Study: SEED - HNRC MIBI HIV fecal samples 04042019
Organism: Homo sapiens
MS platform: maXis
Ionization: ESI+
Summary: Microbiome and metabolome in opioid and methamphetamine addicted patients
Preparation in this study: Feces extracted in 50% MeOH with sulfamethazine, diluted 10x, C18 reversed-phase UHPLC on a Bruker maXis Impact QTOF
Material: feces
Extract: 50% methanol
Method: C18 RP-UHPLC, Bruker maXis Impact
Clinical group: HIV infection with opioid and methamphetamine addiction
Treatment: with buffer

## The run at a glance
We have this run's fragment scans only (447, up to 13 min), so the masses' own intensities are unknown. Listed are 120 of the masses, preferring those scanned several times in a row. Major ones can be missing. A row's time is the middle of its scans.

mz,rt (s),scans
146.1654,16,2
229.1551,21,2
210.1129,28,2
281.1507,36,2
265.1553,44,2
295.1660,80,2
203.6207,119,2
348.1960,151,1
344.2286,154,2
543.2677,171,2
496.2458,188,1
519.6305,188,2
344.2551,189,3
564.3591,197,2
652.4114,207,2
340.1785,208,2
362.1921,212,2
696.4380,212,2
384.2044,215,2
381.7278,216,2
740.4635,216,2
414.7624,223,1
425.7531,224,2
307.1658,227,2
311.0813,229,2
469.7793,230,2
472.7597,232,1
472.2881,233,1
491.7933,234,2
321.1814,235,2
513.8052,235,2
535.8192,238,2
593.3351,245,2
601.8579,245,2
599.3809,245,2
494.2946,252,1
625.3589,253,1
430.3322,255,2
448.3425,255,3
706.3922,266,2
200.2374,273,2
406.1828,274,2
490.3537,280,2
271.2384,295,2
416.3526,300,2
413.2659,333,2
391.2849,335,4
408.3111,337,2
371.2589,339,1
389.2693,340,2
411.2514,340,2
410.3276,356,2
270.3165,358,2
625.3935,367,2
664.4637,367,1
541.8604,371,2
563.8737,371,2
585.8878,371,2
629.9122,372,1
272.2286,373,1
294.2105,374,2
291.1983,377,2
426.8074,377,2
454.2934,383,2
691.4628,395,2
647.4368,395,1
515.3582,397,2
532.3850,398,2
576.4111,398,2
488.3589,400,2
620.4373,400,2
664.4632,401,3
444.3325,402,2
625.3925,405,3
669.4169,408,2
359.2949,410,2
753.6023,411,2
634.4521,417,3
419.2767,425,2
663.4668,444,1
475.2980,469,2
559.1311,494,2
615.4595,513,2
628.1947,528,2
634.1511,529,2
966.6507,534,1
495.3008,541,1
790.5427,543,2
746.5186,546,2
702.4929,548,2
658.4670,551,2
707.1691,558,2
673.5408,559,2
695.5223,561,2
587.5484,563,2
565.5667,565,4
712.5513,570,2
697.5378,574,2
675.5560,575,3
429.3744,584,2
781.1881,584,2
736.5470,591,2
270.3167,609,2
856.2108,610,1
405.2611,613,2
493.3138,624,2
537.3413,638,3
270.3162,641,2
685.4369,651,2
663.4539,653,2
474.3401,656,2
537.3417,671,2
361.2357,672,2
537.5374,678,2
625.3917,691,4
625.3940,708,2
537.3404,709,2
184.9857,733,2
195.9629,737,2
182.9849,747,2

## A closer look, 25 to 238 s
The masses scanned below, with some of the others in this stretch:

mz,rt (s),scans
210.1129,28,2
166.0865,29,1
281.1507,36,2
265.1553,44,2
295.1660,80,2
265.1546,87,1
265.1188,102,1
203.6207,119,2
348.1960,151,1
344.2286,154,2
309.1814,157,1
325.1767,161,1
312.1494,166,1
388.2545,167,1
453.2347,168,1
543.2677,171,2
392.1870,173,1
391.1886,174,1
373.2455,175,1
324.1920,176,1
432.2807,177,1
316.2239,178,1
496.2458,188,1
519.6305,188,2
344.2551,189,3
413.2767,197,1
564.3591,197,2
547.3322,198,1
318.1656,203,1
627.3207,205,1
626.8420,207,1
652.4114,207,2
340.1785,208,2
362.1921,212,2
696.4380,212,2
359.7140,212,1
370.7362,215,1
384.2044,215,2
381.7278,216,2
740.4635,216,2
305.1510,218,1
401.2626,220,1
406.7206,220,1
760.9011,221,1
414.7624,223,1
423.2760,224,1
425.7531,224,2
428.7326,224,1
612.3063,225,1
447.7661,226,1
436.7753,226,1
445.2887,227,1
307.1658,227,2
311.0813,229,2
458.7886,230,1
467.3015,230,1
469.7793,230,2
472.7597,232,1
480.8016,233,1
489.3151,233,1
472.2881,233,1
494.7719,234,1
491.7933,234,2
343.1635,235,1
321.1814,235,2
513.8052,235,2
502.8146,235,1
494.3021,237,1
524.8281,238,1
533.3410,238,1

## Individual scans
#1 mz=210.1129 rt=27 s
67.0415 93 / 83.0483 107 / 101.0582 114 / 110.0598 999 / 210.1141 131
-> Likely formula C11H15NO3 ([M+H]+, ion C11H16NO3+). Estimated probability 0.91.
Peak assignments:
83.0483 = C5H7O+ (C6H9NO2 lost)
110.0598 = C6H8NO+ (C5H8O2 lost)
210.1141 = C11H16NO3+ precursor

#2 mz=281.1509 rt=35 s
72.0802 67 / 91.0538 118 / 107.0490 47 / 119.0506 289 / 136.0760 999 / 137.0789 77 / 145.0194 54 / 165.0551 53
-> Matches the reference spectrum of Tyrosyl-Valine. Formula C14H20N2O4, ion [M+H]+, structure CC(C)C(NC(=O)C(N)Cc1ccc(O)cc1)C(=O)O.
Peak assignments:
72.0802 = C4H10N+ valine immonium
91.0538 = C7H7+ benzyl/tropylium
136.0760 = C8H10NO+ tyrosine immonium
165.0551 = C9H9O3+ (C5H12N2O lost)

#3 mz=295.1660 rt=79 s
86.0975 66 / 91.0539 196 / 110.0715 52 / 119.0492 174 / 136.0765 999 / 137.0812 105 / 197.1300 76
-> [M+H]+ of C15H22N2O4: H-Tyr-Leu-OH, CC(C)CC(NC(=O)C(N)Cc1ccc(O)cc1)C(=O)O, or an isomer much like it. Estimated probability 0.95.
Candidates for C15H22N2O4 [M+H]+, with the chance of each:
H-Tyr-Leu-OH, CC(C)CC(NC(=O)C(N)Cc1ccc(O)cc1)C(=O)O, p=0.40
H-Tyr-Ile-OH, CCC(C)C(NC(=O)C(N)Cc1ccc(O)cc1)C(=O)O, p=0.09
other, p=0.51
Peak assignments:
86.0975 = C5H12N+
91.0539 = C7H7+
119.0492 = C8H7O+ (C7H16N2O3 lost)
136.0765 = C8H10NO+ (C7H13NO3 lost)

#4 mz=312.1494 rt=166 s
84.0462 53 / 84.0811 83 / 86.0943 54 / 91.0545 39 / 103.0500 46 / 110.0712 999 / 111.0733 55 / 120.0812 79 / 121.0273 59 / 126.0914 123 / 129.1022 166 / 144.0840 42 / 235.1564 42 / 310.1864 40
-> Tentative formulas, best first: C13H22N5O2S+, score 0.51. If right, neutral C13H21N5O2S, [M+H]+. If C13H22N5O2S+: assigned product ions: 235.1564 C12H19N4O+, 144.0840 C7H14NS+, 129.1022 C6H13N2O+, 126.0914 C7H12NO+, 120.0812 C8H10N+, 110.0712 C5H8N3+, 103.0500 C3H7N2O2+, 84.0811 C5H10N+. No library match.

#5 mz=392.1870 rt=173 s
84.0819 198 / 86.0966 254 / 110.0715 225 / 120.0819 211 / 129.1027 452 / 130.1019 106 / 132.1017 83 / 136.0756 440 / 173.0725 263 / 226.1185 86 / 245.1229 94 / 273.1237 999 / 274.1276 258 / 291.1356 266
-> Low-mass fragments fit 136.0756 C8H10NO+, 129.1027 C6H13N2O+, 110.0715 C5H8N3+, 86.0966 C5H12N+. No formula scored well. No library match.

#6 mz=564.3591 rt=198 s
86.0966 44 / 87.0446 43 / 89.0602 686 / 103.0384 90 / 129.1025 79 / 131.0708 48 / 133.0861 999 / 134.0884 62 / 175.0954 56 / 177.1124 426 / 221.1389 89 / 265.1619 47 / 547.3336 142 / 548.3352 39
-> [M+NH4]+ of C24H50O13. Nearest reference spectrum dodecaethylene glycol, OCCOCCOCCOCCOCCOCCOCCOCCOCCOCCOCCOCCO; the fit is partial, so an isomer is as likely.
Peak assignments:
87.0446 = C4H7O2+
89.0602 = C4H9O2+
131.0708 = C6H11O3+
133.0861 = C6H13O3+
177.1124 = C8H17O4+
221.1389 = C10H21O5+
547.3336 = C24H51O13+ (NH3 lost)

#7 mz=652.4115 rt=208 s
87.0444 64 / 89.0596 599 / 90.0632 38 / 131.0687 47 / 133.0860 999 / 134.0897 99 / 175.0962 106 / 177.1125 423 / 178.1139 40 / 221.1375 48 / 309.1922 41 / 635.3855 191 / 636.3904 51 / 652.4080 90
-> Tentative: HO-PEG14-OH (C28H58O15, [M+NH4]+), OCCOCCOCCOCCOCCOCCOCCOCCOCCOCCOCCOCCOCCOCCO, or a close isomer.
Peak assignments:
87.0444 = C4H7O2+
89.0596 = C4H9O2+
133.0860 = C6H13O3+
175.0962 = C8H15O4+
177.1125 = C8H17O4+
309.1922 = C14H29O7+
635.3855 = C28H59O15+ (NH3 lost)
652.4080 = C28H62NO15+ precursor

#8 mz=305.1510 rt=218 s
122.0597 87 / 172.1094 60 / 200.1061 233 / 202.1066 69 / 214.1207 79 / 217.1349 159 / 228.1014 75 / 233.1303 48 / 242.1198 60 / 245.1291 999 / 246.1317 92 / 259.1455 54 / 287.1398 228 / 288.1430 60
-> Likely formula C16H20N2O4 ([M+H]+, ion C16H21N2O4+). A better scan would help confirm this. Estimated probability 0.74.
Candidates for C16H20N2O4 [M+H]+, with the chance of each:
CCC1=C(C=C2NC(=O)C(CCC(=O)O)=C2C)NC(=O)C1C, p=0.14
CCC1C(=O)NC(C=C2NC(=O)C(CCC(=O)O)=C2C)=C1C, p=0.13
other, p=0.73
Peak assignments:
122.0597 = C7H8NO+ (C9H13NO3 lost)
228.1014 = C14H14NO2+ (C2H7NO2 lost)
245.1291 = C14H17N2O2+ (C2H4O2 lost)
259.1455 = C15H19N2O2+ (CH2O2 lost)
287.1398 = C16H19N2O3+ (H2O lost)

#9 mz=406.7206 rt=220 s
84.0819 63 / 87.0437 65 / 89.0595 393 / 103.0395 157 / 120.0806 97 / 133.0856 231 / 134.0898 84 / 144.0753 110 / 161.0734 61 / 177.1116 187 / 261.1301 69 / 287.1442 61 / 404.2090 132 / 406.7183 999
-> Low-mass fragments fit 120.0806 C8H10N+, 103.0395 C4H7O3+, 89.0595 C4H9O2+, 87.0437 C4H7O2+. No formula scored well. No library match.

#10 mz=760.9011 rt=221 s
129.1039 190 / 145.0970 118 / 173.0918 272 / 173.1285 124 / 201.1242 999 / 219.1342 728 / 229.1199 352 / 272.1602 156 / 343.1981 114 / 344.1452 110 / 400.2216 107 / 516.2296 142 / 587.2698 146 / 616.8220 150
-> Low-mass fragments fit 173.1285 C8H17N2O2+, 173.0918 C7H13N2O3+, 145.0970 C6H13N2O2+. No formula scored well. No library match.

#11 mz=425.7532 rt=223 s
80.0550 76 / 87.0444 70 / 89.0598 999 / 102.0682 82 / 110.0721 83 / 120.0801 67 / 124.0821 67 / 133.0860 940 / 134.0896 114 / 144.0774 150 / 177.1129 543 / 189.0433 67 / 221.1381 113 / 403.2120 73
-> Low-mass fragments fit 133.0860 C6H13O3+, 89.0598 C4H9O2+, 87.0444 C4H7O2+. No formula scored well. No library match.

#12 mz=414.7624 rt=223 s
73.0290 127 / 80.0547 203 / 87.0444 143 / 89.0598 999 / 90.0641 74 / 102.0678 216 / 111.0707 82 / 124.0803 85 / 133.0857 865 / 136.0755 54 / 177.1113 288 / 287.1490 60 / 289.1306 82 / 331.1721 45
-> Low-mass fragments fit 89.0598 C4H9O2+, 87.0444 C4H7O2+, 73.0290 C3H5O2+. No formula scored well. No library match.

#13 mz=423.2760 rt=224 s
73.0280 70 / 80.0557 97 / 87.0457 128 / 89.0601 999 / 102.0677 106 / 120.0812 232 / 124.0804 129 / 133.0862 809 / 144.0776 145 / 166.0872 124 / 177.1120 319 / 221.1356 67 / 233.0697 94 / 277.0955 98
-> Low-mass fragments fit 166.0872 C9H12NO2+, 133.0862 C6H13O3+, 120.0812 C8H10N+, 89.0601 C4H9O2+, 73.0280 C3H5O2+. No formula scored well. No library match.

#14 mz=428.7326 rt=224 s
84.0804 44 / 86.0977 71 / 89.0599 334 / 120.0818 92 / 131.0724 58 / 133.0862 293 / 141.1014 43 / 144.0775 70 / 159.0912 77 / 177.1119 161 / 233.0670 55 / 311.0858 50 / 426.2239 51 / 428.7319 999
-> Low-mass fragments fit 133.0862 C6H13O3+, 89.0599 C4H9O2+, 84.0804 C5H10N+. No formula scored well. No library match.

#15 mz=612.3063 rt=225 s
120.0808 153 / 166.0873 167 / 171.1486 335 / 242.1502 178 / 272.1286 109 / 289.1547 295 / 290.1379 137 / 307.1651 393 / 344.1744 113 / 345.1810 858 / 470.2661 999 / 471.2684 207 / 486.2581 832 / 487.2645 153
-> Low-mass fragments fit 120.0808 C8H10N+. No formula scored well. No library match.

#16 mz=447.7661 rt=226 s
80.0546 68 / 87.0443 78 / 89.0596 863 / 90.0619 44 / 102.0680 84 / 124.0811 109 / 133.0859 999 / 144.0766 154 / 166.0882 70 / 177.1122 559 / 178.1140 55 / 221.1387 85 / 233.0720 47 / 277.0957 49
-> Low-mass fragments fit 144.0766 C5H10N3O2+, 133.0859 C6H13O3+, 89.0596 C4H9O2+, 87.0443 C4H7O2+. No formula scored well. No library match.

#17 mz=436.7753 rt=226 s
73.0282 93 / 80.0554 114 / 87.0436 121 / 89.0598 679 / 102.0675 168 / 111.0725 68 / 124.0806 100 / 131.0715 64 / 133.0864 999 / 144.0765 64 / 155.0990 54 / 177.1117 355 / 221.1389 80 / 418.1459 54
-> Low-mass fragments fit 144.0765 C5H10N3O2+, 133.0864 C6H13O3+, 89.0598 C4H9O2+, 87.0436 C4H7O2+, 73.0282 C3H5O2+. No formula scored well. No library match.

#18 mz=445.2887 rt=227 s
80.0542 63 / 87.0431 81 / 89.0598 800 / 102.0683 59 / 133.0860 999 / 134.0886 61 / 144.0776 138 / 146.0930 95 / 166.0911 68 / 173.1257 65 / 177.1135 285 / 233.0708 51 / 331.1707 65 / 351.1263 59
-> Low-mass fragments fit 146.0930 C5H12N3O2+, 133.0860 C6H13O3+, 89.0598 C4H9O2+. No formula scored well. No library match.

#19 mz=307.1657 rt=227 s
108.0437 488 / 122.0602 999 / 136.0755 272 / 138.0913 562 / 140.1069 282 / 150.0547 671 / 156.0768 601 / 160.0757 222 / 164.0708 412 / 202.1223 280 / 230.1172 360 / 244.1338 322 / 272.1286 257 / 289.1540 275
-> Likely formula C16H22N2O4 ([M+H]+, ion C16H23N2O4+). Estimated probability 0.88.
Peak assignments:
108.0437 = C6H6NO+ (C10H17NO3 lost)
122.0602 = C7H8NO+ (C9H15NO3 lost)
136.0755 = C8H10NO+ (C8H13NO3 lost)
138.0913 = C8H12NO+ (C8H11NO3 lost)
140.1069 = C8H14NO+ (C8H9NO3 lost)
150.0547 = C8H8NO2+ (C8H15NO2 lost)
160.0757 = C10H10NO+ (C6H13NO3 lost)
164.0708 = C9H10NO2+ (C7H13NO2 lost)
202.1223 = C13H16NO+ (C3H7NO3 lost)
230.1172 = C14H16NO2+ (C2H7NO2 lost)
244.1338 = C15H18NO2+ (CH5NO2 lost)
272.1286 = C16H18NO3+ (H2O + NH3 lost)
289.1540 = C16H21N2O3+ (H2O lost)

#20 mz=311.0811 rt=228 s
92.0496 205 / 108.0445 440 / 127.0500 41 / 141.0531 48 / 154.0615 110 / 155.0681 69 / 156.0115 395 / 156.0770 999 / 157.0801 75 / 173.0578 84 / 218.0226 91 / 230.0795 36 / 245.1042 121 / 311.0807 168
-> [M+H]+ of C12H14N4O4S, probably Sulfadimethoxine, COc1cc(NS(=O)(=O)c2ccc(N)cc2)nc(OC)n1. Estimated probability 0.79.
Candidates for C12H14N4O4S [M+H]+, with the chance of each:
Sulfadimethoxine, COc1cc(NS(=O)(=O)c2ccc(N)cc2)nc(OC)n1, p=0.79
sulphamoprine, COc1cc(OC)nc(NS(=O)(=O)c2ccc(N)cc2)n1, p=0.09
Sulfadoxine, COc1ncnc(NS(=O)(=O)c2ccc(N)cc2)c1OC, p=0.05
other, p=0.07
Peak assignments:
92.0496 = C6H6N+ from *c1ccc(N)cc1
108.0445 = C6H6NO+
127.0500 = C5H7N2O2+ (C7H8N2O2S lost)
154.0615 = C6H8N3O2+ from *Nc1cc(OC)nc(OC)n1
156.0115 = C6H6NO2S+ from *S(=O)(=O)c1ccc(N)cc1
156.0770 = C6H10N3O2+ from *Nc1cc(OC)nc(OC)n1
218.0226 = C6H8N3O4S+ from *S(=O)(=O)Nc1cc(OC)nc(OC)n1
245.1042 = C12H13N4O2+ (H2O2S lost)
311.0807 = C12H15N4O4S+ precursor

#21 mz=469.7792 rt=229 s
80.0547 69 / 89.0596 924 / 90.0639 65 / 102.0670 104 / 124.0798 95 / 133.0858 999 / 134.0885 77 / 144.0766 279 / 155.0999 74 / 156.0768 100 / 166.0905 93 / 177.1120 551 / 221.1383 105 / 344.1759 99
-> Low-mass fragments fit 156.0768 C6H10N3O2+, 144.0766 C5H10N3O2+, 133.0858 C6H13O3+, 89.0596 C4H9O2+. No formula scored well. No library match.

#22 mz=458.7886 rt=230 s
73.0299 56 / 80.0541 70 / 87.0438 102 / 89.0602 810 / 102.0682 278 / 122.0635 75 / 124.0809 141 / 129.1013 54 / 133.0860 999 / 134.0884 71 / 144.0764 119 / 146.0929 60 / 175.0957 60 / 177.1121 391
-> Low-mass fragments fit 146.0929 C5H12N3O2+, 144.0764 C5H10N3O2+, 133.0860 C6H13O3+, 89.0602 C4H9O2+, 87.0438 C4H7O2+. No formula scored well. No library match.

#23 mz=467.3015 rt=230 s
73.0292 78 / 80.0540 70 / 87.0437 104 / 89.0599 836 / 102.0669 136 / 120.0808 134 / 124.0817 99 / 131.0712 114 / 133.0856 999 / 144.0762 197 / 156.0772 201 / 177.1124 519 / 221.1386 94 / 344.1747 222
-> Low-mass fragments fit 156.0772 C6H10N3O2+, 120.0808 C8H10N+, 89.0599 C4H9O2+, 87.0437 C4H7O2+. No formula scored well. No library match.

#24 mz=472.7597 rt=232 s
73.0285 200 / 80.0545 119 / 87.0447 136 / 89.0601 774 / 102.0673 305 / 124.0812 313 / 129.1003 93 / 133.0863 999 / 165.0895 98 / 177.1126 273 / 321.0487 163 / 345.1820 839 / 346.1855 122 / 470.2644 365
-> Low-mass fragments fit 133.0863 C6H13O3+, 89.0601 C4H9O2+, 87.0447 C4H7O2+, 73.0285 C3H5O2+. No formula scored well. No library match.

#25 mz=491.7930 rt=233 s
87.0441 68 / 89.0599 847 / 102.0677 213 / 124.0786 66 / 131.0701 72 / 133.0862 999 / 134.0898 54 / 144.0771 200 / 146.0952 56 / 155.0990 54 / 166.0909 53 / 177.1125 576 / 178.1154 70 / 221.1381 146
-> Low-mass fragments fit 144.0771 C5H10N3O2+, 133.0862 C6H13O3+, 131.0701 C6H11O3+, 89.0599 C4H9O2+, 87.0441 C4H7O2+. No formula scored well. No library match.

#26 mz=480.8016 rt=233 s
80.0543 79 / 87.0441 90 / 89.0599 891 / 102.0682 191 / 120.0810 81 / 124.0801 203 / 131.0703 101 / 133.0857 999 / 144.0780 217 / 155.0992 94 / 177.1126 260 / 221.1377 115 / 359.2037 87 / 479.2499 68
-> Low-mass fragments fit 131.0703 C6H11O3+, 120.0810 C8H10N+, 89.0599 C4H9O2+, 87.0441 C4H7O2+. No formula scored well. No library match.

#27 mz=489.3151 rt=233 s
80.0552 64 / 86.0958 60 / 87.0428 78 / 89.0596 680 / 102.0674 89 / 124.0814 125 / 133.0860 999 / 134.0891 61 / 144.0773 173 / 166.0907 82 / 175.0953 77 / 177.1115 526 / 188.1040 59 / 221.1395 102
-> Low-mass fragments fit 144.0773 C5H10N3O2+, 133.0860 C6H13O3+, 89.0596 C4H9O2+. No formula scored well. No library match.

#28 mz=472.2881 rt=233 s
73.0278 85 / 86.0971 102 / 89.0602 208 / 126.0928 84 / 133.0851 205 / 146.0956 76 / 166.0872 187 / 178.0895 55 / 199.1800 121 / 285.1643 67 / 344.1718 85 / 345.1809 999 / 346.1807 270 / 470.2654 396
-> Low-mass fragments fit 89.0602 C4H9O2+, 86.0971 C5H12N+. No formula scored well. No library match.

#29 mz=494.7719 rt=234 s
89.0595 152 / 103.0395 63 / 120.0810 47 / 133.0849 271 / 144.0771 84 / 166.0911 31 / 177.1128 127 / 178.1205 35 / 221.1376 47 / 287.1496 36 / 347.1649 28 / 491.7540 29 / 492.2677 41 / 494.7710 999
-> Low-mass fragments fit 144.0771 C5H10N3O2+, 120.0810 C8H10N+, 103.0395 C4H7O3+, 89.0595 C4H9O2+. No formula scored well. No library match.

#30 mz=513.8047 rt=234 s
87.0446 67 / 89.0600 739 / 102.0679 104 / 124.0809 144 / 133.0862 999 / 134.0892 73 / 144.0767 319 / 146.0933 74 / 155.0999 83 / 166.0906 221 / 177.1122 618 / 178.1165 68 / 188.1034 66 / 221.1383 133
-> Low-mass fragments fit 144.0767 C5H10N3O2+, 133.0862 C6H13O3+, 89.0600 C4H9O2+, 87.0446 C4H7O2+. No formula scored well. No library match.

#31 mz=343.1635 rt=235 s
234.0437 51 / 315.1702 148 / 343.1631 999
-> Tentative composition C17H24N2NaO4+. A better scan would help confirm this.

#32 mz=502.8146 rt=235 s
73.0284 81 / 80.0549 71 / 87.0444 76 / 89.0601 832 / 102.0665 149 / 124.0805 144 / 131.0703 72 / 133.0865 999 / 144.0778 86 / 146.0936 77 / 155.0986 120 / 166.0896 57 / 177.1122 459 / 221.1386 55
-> Low-mass fragments fit 133.0865 C6H13O3+, 131.0703 C6H11O3+, 102.0665 C3H8N3O+, 89.0601 C4H9O2+, 87.0444 C4H7O2+, 73.0284 C3H5O2+. No formula scored well. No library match.

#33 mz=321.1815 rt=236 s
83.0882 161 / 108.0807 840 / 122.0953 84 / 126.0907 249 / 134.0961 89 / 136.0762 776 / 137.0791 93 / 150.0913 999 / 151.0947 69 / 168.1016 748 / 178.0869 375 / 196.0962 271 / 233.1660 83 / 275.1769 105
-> Likely formula C17H24N2O4 ([M+H]+, ion C17H25N2O4+). Estimated probability 0.90.
Peak assignments:
108.0807 = C7H10N+
126.0907 = C7H12NO+ (C10H13NO3 lost)
134.0961 = C9H12N+ (C8H13NO4 lost)
136.0762 = C8H10NO+ (C9H15NO3 lost)
150.0913 = C9H12NO+ (C8H13NO3 lost)
168.1016 = C9H14NO2+ (C8H11NO2 lost)
178.0869 = C10H12NO2+ (C7H13NO2 lost)
196.0962 = C10H14NO3+ (C7H11NO lost)
233.1660 = C14H21N2O+ (C3H4O3 lost)
275.1769 = C16H23N2O2+ (CH2O2 lost)

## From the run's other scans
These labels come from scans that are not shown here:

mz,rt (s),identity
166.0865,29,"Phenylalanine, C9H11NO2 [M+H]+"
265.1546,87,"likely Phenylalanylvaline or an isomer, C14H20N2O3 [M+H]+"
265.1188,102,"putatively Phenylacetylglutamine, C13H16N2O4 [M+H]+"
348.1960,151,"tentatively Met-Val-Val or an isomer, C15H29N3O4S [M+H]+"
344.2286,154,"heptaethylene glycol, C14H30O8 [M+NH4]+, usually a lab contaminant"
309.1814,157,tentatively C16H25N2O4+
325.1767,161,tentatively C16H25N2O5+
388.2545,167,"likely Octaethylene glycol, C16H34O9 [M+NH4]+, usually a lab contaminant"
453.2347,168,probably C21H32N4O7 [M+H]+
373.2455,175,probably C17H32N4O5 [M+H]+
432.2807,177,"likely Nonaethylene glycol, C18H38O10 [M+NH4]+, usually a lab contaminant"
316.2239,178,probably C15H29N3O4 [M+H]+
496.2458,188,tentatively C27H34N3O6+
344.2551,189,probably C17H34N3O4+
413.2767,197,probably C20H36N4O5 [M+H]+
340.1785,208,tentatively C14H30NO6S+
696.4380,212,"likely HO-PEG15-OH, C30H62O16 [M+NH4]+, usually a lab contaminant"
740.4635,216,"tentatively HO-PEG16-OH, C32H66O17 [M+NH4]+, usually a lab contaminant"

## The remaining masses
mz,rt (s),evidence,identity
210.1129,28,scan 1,probably C11H15NO3 [M+H]+
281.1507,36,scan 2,"putatively Tyrosyl-Valine, C14H20N2O4 [M+H]+"
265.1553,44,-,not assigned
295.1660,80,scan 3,"H-Tyr-Leu-OH or an isomer, C15H22N2O4 [M+H]+"
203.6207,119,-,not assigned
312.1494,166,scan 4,not assigned
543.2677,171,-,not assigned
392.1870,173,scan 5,not assigned
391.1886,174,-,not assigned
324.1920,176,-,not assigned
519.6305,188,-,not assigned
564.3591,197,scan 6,"tentatively dodecaethylene glycol or an isomer, C24H50O13 [M+NH4]+, usually a lab contaminant"
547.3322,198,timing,"probably [M+H]+ of the molecule that gives 564.3591 (tentatively dodecaethylene glycol or an isomer), usually a lab contaminant"
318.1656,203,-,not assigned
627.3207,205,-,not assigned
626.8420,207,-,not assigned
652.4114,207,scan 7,"tentatively HO-PEG14-OH or an isomer, C28H58O15 [M+NH4]+, usually a lab contaminant"
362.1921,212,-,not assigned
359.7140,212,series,"probably an ethoxylated polymer, in a series with steps of C2H4O"
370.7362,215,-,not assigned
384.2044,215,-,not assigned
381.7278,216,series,"probably an ethoxylated polymer, in a series with steps of C2H4O"
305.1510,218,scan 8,probably C16H20N2O4 [M+H]+
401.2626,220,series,"probably an ethoxylated polymer, in a series with steps of C2H4O"
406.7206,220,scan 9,not assigned
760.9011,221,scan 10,not assigned
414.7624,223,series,"probably an ethoxylated polymer, in a series with steps of C2H4O"
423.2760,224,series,"probably an ethoxylated polymer, in a series with steps of C2H4O"
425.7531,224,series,"probably an ethoxylated polymer, in a series with steps of C2H4O"
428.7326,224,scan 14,not assigned
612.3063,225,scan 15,not assigned
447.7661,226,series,"probably an ethoxylated polymer, in a series with steps of C2H4O"
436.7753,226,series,"probably an ethoxylated polymer, in a series with steps of C2H4O"
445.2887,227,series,"probably an ethoxylated polymer, in a series with steps of C2H4O"
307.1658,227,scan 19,probably C16H22N2O4 [M+H]+
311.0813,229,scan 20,"likely Sulfadimethoxine, C12H14N4O4S [M+H]+, often an added standard"
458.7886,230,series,"probably an ethoxylated polymer, in a series with steps of C2H4O"
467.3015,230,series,"probably an ethoxylated polymer, in a series with steps of C2H4O"
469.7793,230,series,"probably an ethoxylated polymer, in a series with steps of C2H4O"
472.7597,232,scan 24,not assigned
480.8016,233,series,"probably an ethoxylated polymer, in a series with steps of C2H4O"
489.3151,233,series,"probably an ethoxylated polymer, in a series with steps of C2H4O"
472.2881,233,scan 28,not assigned
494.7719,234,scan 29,not assigned
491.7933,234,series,"probably an ethoxylated polymer, in a series with steps of C2H4O"
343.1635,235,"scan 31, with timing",probably [M+Na]+ of the molecule that gives 321.1814 (C17H24N2O4)
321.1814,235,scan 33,probably C17H24N2O4 [M+H]+
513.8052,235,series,"probably an ethoxylated polymer, in a series with steps of C2H4O"
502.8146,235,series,"probably an ethoxylated polymer, in a series with steps of C2H4O"
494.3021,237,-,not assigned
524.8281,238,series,"probably an ethoxylated polymer, in a series with steps of C2H4O"
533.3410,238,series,"probably an ethoxylated polymer, in a series with steps of C2H4O"

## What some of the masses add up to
- At 197 s, 2 masses probably come from one molecule, tentatively dodecaethylene glycol or an isomer (C24H50O13), usually a lab contaminant: 564.3591 [M+NH4]+ and 547.3322 [M+H]+.
- At 235 s, 2 masses probably come from one molecule, C17H24N2O4: 321.1814 [M+H]+ and 343.1635 [M+Na]+.